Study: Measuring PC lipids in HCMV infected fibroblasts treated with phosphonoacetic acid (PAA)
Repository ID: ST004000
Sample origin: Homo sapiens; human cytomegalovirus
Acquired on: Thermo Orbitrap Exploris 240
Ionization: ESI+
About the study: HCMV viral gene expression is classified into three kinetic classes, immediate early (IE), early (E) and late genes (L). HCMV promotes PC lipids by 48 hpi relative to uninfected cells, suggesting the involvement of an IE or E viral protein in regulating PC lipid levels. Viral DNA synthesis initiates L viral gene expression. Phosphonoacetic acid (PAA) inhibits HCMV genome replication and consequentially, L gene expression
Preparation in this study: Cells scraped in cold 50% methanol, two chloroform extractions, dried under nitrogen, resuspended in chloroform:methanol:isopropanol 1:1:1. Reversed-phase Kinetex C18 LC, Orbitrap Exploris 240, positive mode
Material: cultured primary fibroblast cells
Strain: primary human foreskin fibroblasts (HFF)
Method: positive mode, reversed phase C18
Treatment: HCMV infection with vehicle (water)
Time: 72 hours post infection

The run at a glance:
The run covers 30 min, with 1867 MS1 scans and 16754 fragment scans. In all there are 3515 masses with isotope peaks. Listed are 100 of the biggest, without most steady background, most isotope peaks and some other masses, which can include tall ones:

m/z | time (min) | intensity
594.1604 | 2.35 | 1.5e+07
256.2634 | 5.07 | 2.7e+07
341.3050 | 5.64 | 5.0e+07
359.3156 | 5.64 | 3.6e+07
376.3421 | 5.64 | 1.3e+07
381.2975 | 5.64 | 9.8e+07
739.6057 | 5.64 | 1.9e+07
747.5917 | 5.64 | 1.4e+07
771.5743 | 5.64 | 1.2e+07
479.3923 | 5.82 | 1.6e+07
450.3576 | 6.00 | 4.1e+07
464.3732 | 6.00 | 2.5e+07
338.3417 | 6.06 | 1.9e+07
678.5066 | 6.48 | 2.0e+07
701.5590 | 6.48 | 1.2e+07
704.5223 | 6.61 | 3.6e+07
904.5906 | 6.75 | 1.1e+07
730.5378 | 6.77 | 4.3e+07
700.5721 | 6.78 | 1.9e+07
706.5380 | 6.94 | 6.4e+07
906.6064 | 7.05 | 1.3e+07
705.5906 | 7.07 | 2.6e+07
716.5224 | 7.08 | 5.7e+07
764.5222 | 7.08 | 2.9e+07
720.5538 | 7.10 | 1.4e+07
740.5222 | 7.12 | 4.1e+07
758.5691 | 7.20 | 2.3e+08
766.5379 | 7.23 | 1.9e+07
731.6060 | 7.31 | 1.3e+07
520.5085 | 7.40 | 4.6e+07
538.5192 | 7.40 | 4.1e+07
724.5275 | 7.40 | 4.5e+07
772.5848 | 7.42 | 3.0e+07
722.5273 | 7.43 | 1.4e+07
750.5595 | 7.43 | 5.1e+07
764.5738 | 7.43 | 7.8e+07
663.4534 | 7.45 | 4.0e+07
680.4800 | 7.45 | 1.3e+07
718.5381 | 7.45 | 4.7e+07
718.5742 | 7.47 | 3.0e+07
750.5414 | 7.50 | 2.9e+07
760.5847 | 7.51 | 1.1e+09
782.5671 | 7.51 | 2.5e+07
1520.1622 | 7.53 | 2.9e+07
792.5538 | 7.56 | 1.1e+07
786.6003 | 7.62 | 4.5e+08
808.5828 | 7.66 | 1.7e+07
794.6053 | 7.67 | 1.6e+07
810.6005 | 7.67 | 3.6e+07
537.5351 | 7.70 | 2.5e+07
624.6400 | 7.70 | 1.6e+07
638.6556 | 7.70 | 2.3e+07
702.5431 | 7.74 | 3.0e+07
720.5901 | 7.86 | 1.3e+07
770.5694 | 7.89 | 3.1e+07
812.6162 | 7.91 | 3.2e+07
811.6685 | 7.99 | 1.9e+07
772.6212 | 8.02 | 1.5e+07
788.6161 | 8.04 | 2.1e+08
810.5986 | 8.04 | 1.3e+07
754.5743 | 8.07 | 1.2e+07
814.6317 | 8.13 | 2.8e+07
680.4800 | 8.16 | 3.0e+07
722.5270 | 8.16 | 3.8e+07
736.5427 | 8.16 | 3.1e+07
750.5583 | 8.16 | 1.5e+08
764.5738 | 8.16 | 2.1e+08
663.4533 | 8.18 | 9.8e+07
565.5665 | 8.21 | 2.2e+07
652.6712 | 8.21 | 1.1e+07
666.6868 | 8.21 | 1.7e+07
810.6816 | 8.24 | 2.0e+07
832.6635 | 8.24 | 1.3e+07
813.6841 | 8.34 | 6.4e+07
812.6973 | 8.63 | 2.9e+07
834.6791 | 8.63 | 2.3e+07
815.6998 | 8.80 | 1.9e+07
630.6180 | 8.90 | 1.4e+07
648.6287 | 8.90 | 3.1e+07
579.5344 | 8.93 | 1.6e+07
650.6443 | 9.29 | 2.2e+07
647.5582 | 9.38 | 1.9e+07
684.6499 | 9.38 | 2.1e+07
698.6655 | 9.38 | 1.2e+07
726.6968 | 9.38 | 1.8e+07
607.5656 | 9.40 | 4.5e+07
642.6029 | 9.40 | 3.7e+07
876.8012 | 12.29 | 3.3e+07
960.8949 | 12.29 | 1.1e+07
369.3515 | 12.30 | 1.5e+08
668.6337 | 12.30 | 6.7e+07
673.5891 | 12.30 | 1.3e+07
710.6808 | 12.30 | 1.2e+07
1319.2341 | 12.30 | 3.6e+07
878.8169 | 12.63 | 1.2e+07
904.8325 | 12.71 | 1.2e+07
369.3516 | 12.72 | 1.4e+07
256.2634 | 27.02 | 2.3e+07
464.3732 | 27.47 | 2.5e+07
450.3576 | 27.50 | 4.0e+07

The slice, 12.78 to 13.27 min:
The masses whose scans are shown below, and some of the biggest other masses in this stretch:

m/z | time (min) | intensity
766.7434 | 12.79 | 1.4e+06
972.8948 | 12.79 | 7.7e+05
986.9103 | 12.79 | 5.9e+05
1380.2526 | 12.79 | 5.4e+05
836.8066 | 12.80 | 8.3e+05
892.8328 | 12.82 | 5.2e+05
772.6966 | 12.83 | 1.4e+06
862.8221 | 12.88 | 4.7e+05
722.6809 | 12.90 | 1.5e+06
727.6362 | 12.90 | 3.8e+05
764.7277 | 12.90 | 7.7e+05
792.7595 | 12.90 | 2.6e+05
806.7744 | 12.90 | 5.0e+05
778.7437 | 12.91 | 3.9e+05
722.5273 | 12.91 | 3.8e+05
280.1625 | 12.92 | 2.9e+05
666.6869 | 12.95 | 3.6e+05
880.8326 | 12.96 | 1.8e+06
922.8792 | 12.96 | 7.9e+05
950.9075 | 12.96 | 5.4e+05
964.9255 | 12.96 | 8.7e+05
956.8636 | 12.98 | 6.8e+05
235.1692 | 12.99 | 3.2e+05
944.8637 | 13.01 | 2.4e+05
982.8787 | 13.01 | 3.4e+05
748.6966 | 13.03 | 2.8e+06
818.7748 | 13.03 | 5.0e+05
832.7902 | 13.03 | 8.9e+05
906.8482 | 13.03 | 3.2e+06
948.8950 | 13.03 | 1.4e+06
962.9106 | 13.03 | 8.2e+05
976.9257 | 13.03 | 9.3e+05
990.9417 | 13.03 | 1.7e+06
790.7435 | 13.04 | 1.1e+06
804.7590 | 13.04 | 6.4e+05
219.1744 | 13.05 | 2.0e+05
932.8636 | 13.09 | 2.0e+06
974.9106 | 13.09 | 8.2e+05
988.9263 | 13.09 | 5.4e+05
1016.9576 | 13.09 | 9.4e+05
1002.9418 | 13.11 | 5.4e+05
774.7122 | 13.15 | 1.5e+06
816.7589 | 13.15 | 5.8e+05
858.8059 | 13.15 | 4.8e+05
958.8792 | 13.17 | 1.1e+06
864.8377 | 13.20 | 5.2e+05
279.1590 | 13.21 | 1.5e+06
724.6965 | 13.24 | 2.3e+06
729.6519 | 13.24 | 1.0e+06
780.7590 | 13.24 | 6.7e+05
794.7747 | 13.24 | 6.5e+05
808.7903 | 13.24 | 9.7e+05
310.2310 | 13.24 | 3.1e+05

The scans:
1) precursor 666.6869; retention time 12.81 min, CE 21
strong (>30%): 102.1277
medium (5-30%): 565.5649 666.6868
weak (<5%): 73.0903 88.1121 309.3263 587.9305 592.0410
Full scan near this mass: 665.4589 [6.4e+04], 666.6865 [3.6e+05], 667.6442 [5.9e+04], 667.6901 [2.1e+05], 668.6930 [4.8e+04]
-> Formula candidates: C42H88N3O2+ 0.35. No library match.

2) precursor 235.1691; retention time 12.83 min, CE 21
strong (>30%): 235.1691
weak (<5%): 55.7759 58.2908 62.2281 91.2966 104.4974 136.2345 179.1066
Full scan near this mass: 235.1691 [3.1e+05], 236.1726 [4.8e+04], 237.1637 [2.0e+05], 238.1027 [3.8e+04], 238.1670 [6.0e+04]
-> The ion is C15H23O2+. A better scan would help confirm this.

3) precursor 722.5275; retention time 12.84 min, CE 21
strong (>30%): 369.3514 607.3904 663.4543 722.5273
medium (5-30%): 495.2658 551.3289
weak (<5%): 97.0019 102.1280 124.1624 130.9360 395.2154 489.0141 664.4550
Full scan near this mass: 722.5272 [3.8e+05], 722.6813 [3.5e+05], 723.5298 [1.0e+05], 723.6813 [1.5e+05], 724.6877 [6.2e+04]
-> Mass differences fit C3H9N to 663.4543. Formula candidates: C45H73NO4P+ 0.21. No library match.

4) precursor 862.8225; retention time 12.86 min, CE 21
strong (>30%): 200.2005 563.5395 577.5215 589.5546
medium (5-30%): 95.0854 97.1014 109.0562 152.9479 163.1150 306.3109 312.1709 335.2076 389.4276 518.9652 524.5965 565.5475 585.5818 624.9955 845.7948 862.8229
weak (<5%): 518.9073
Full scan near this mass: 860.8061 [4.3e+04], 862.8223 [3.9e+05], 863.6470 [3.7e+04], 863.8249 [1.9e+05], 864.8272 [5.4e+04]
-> The ion is C55H108NO5+. Estimated probability 1.00. Class: Glycerolipids.
Peak assignments:
- 95.0854 C7H11+
- 97.1014 C7H13+
- 200.2005 C12H26NO+
- 563.5395 C37H71O3+
- 585.5818 C37H77O4+
- 589.5546 C39H73O3+
- 845.7948 C55H105O5+ loss of NH3
- 862.8229 precursor

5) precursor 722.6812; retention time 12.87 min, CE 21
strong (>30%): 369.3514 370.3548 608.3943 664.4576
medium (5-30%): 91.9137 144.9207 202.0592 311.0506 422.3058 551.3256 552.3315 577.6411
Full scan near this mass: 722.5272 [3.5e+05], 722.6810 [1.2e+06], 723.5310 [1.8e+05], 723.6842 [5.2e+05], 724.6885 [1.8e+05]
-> Lipid: CE 22:2 (C49H84O2, [M+NH4]+).
Peak assignments:
- 369.3514 C27H45+

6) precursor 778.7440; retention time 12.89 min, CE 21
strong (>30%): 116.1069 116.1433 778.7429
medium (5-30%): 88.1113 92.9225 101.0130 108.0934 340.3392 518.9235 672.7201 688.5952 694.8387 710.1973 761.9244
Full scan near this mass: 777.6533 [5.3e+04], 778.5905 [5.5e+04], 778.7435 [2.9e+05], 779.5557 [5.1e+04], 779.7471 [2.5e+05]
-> Formula: undetermined. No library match.

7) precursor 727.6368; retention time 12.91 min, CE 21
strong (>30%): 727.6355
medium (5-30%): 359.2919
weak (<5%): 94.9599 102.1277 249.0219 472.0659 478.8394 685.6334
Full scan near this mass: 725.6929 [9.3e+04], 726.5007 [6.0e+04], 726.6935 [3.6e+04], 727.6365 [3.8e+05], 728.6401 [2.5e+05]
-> Appears at about the same time as scan 5, and together they fit one molecule, C49H84O2, as [M+NH4]+ there and [M+Na]+ here. Tentatively the lipid CE 22:2 (C49H84O2, [M+Na]+). Another ion of the same compound would help confirm this. Estimated probability 0.89.
Peak assignments:
- 359.2919 C22H40NaO2+
- 727.6355 precursor

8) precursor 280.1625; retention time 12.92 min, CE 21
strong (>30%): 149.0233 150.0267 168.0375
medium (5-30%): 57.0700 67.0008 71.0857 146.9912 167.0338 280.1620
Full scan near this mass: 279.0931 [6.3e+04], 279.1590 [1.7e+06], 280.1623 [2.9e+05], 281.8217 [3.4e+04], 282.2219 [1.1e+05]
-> Tentatively MEHP, CCCCC(CC)COC(=O)c1ccccc1C(=O)O (C16H22O4, [M+H]+). Estimated probability 0.62. Class: Benzene and substituted derivatives. The selected precursor is its M+1 isotope peak.

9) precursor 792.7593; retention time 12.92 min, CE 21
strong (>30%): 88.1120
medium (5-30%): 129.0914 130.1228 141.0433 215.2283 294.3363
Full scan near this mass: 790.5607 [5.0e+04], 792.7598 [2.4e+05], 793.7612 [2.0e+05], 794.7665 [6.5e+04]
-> Best ion formula, uncertain: C54H98NO2+. Estimated probability 0.51.
Peak assignments:
- 88.1120 C5H14N+
- 129.0914 C7H13O2+
- 130.1228 C7H16NO+

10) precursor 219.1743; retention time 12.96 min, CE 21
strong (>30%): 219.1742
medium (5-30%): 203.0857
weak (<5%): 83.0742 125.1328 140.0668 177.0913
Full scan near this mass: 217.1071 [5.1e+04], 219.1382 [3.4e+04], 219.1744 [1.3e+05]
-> Best ion formula, uncertain: C15H23O+.

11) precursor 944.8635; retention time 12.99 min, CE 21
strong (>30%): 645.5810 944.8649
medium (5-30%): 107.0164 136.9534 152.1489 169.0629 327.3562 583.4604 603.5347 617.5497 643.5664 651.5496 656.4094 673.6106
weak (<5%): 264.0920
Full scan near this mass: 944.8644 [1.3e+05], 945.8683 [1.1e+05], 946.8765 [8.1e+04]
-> C60H114NO6+; most likely C60H110O6 as [M+NH4]+. No structure assigned. Estimated probability 1.00. Class: Glycerolipids.
Peak assignments:
- 603.5347 C39H71O4+
- 617.5497 C40H73O4+
- 643.5664 C42H75O4+
- 645.5810 C42H77O4+
- 944.8649 precursor

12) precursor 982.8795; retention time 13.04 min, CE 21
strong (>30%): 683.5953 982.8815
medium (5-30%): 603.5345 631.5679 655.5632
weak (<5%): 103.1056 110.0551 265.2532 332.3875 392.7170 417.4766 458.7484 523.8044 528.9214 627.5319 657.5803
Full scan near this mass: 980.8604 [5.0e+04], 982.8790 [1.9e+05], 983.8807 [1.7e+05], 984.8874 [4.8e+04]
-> Level 3: TG 60:5 | C63H112O6 | [M+NH4]+.
Peak assignments:
- 265.2532 C18H33O+
- 603.5345 C39H71O4+
- 657.5803 C43H77O4+
- 683.5953 C45H79O4+
- 982.8815 precursor

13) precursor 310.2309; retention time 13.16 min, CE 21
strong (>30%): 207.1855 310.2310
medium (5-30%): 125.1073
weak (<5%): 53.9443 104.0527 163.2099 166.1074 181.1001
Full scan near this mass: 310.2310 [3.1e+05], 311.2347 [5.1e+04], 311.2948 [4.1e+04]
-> Tentatively N,N'-dicyclohexylthiomorpholine-4-carboximidamide, C1CCC(N=C(NC2CCCCC2)N2CCSCC2)CC1 (C17H31N3S, [M+H]+). Estimated probability 0.57.
Peak assignments:
- 104.0527 C4H10NS+
- 125.1073 C7H13N2+ loss of C10H19NS
- 207.1855 C13H23N2+ loss of C4H9NS
- 310.2310 precursor
Candidates for C17H31N3S [M+H]+, with the chance of each:
- N,N'-dicyclohexylthiomorpholine-4-carboximidamide, C1CCC(N=C(NC2CCCCC2)N2CCSCC2)CC1, p=57%
- something else, p=43%

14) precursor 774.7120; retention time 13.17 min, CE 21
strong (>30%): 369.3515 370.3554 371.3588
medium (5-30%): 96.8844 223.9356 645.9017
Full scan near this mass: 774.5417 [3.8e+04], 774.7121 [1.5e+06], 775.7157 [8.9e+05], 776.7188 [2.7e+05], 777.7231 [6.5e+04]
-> Best ion formula, uncertain: C53H92NO2+. Some main peaks are unassigned, so the spectrum may be mixed.

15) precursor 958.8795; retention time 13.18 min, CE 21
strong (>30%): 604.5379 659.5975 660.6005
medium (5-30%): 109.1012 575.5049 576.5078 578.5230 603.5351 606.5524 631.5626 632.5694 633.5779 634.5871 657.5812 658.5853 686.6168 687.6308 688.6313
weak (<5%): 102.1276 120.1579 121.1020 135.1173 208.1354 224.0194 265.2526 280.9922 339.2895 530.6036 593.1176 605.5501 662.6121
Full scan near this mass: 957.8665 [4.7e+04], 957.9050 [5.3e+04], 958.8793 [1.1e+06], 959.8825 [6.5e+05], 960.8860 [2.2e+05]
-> Lipid: TG 58:3 (C61H112O6, [M+NH4]+).
Peak assignments:
- 102.1276 C6H16N+
- 109.1012 C8H13+
- 135.1173 C10H15+
- 265.2526 C18H33O+
- 339.2895 C21H39O3+
- 575.5049 C37H67O4+
- 603.5351 C39H71O4+
- 605.5501 C39H73O4+
- 657.5812 C43H77O4+
- 659.5975 C43H79O4+

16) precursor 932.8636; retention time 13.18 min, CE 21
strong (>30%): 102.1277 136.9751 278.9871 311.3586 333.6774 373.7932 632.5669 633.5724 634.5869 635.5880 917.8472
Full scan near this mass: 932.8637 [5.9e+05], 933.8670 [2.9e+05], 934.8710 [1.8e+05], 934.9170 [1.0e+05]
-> Best ion formula, uncertain: C59H114NO6+.

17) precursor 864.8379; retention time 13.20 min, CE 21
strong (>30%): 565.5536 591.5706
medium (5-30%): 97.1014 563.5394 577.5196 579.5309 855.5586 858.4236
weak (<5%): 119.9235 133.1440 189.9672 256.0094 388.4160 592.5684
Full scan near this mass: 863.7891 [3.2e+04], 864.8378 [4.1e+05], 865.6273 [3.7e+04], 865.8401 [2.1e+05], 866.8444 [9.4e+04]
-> Best ion formula, uncertain: C55H110NO5+.
Peak assignments:
- 97.1014 C7H13+
- 563.5394 C37H71O3+
- 565.5536 C37H73O3+
- 591.5706 C39H75O3+

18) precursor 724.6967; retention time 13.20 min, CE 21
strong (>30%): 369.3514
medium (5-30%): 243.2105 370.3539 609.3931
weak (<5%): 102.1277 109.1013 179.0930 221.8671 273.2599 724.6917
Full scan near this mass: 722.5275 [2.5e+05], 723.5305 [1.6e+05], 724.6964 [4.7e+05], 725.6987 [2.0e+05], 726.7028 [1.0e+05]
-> CE 22:1, C49H86O2, [M+NH4]+; cholesteryl ester by its class-specific fragments.
Peak assignments:
- 102.1277 C6H16N+
- 109.1013 C8H13+
- 243.2105 C18H27+
- 369.3514 C27H45+
- 724.6917 precursor

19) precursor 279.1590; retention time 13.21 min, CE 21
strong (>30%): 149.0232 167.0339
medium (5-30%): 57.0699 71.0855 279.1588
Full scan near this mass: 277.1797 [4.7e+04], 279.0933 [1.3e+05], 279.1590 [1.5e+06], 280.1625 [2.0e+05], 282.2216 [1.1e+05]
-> Tentatively MEHP, CCCCC(CC)COC(=O)c1ccccc1C(=O)O (C16H22O4, [M+H]+). Estimated probability 0.67. Class: Benzene and substituted derivatives.
Peak assignments:
- 57.0699 C4H9+
- 71.0855 C5H11+
- 149.0232 C8H5O3+ loss of C8H18O
- 167.0339 C8H7O4+ loss of C8H16
- 279.1588 precursor
Candidates for C16H22O4 [M+H]+, with the chance of each:
- MEHP, CCCCC(CC)COC(=O)c1ccccc1C(=O)O, p=67%
- Octyl hydrogen phthalate, CCCCCCCCOC(=O)c1ccccc1C(=O)O, p=4%
- something else, p=29%

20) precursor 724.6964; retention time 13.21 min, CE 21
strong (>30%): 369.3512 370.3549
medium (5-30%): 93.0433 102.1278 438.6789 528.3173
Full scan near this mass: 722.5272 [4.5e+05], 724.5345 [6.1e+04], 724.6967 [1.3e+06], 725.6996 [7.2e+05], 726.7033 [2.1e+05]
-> Best ion formula, uncertain: C49H90NO2+. Estimated probability 0.72. Class: Steroids and steroid derivatives.
Peak assignments:
- 369.3512 C27H45+

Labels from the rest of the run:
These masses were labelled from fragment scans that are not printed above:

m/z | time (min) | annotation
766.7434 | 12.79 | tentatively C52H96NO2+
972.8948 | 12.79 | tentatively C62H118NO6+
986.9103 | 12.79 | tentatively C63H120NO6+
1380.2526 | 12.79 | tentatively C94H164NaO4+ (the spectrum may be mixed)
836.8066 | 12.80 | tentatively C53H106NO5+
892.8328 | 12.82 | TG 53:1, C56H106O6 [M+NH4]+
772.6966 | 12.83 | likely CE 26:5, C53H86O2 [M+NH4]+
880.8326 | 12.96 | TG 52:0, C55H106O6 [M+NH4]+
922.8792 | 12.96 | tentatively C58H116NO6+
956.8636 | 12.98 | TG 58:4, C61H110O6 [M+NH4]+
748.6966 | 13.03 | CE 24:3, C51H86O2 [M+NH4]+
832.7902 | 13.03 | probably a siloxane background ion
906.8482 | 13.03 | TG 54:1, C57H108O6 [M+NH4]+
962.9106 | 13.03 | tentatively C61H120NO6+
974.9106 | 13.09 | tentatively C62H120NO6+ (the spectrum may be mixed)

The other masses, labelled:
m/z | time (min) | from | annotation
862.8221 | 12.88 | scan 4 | C55H108NO5+
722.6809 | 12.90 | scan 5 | CE 22:2, C49H84O2 [M+NH4]+
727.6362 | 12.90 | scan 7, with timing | probably [M+Na]+ of the molecule that gives 722.6809 (CE 22:2)
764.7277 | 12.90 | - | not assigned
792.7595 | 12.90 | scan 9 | tentatively C54H98NO2+
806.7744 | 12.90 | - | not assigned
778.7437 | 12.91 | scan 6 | not assigned
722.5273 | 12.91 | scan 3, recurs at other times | not assigned (perhaps background, or a peak's tail)
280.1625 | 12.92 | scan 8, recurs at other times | perhaps an isotope peak of C16H23O4+ (perhaps background, or a peak's tail)
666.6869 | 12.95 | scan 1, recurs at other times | not assigned (perhaps background, or a peak's tail)
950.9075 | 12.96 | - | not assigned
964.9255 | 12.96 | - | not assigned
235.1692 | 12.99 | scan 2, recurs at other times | probably C15H23O2+ (perhaps background, or a peak's tail)
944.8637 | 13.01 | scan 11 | probably C60H110O6 [M+NH4]+
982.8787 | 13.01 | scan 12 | TG 60:5, C63H112O6 [M+NH4]+
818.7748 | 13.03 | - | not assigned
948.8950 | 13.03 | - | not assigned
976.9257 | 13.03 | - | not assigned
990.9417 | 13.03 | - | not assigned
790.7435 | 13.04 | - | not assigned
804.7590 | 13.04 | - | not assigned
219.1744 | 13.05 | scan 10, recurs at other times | tentatively C15H23O+ (perhaps background, or a peak's tail)
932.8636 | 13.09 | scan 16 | tentatively C59H114NO6+
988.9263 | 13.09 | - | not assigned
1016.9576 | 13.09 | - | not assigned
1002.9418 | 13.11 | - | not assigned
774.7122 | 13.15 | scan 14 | tentatively C53H92NO2+ (the spectrum may be mixed)
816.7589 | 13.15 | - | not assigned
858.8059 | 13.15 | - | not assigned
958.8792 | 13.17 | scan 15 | TG 58:3, C61H112O6 [M+NH4]+
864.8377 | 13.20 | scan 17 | tentatively C55H110NO5+
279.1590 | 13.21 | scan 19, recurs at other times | tentatively MEHP, C16H22O4 [M+H]+, usually a lab contaminant (perhaps background, or a peak's tail)
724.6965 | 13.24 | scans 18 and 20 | CE 22:1, C49H86O2 [M+NH4]+
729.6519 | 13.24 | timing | probably [M+Na]+ of the molecule that gives 724.6965 (CE 22:1)
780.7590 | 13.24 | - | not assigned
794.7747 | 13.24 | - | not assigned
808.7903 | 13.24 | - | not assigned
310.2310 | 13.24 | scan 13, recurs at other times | tentatively N,N'-dicyclohexylthiomorpholine-4-carboximidamide, C17H31N3S [M+H]+ (perhaps background, or a peak's tail)

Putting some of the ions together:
- At 12.90 min, 2 masses probably come from one molecule, CE 22:2 (C49H84O2): 722.6809 [M+NH4]+ and 727.6362 [M+Na]+.
- At 13.24 min, 2 masses probably come from one molecule, CE 22:1 (C49H86O2): 724.6965 [M+NH4]+ and 729.6519 [M+Na]+.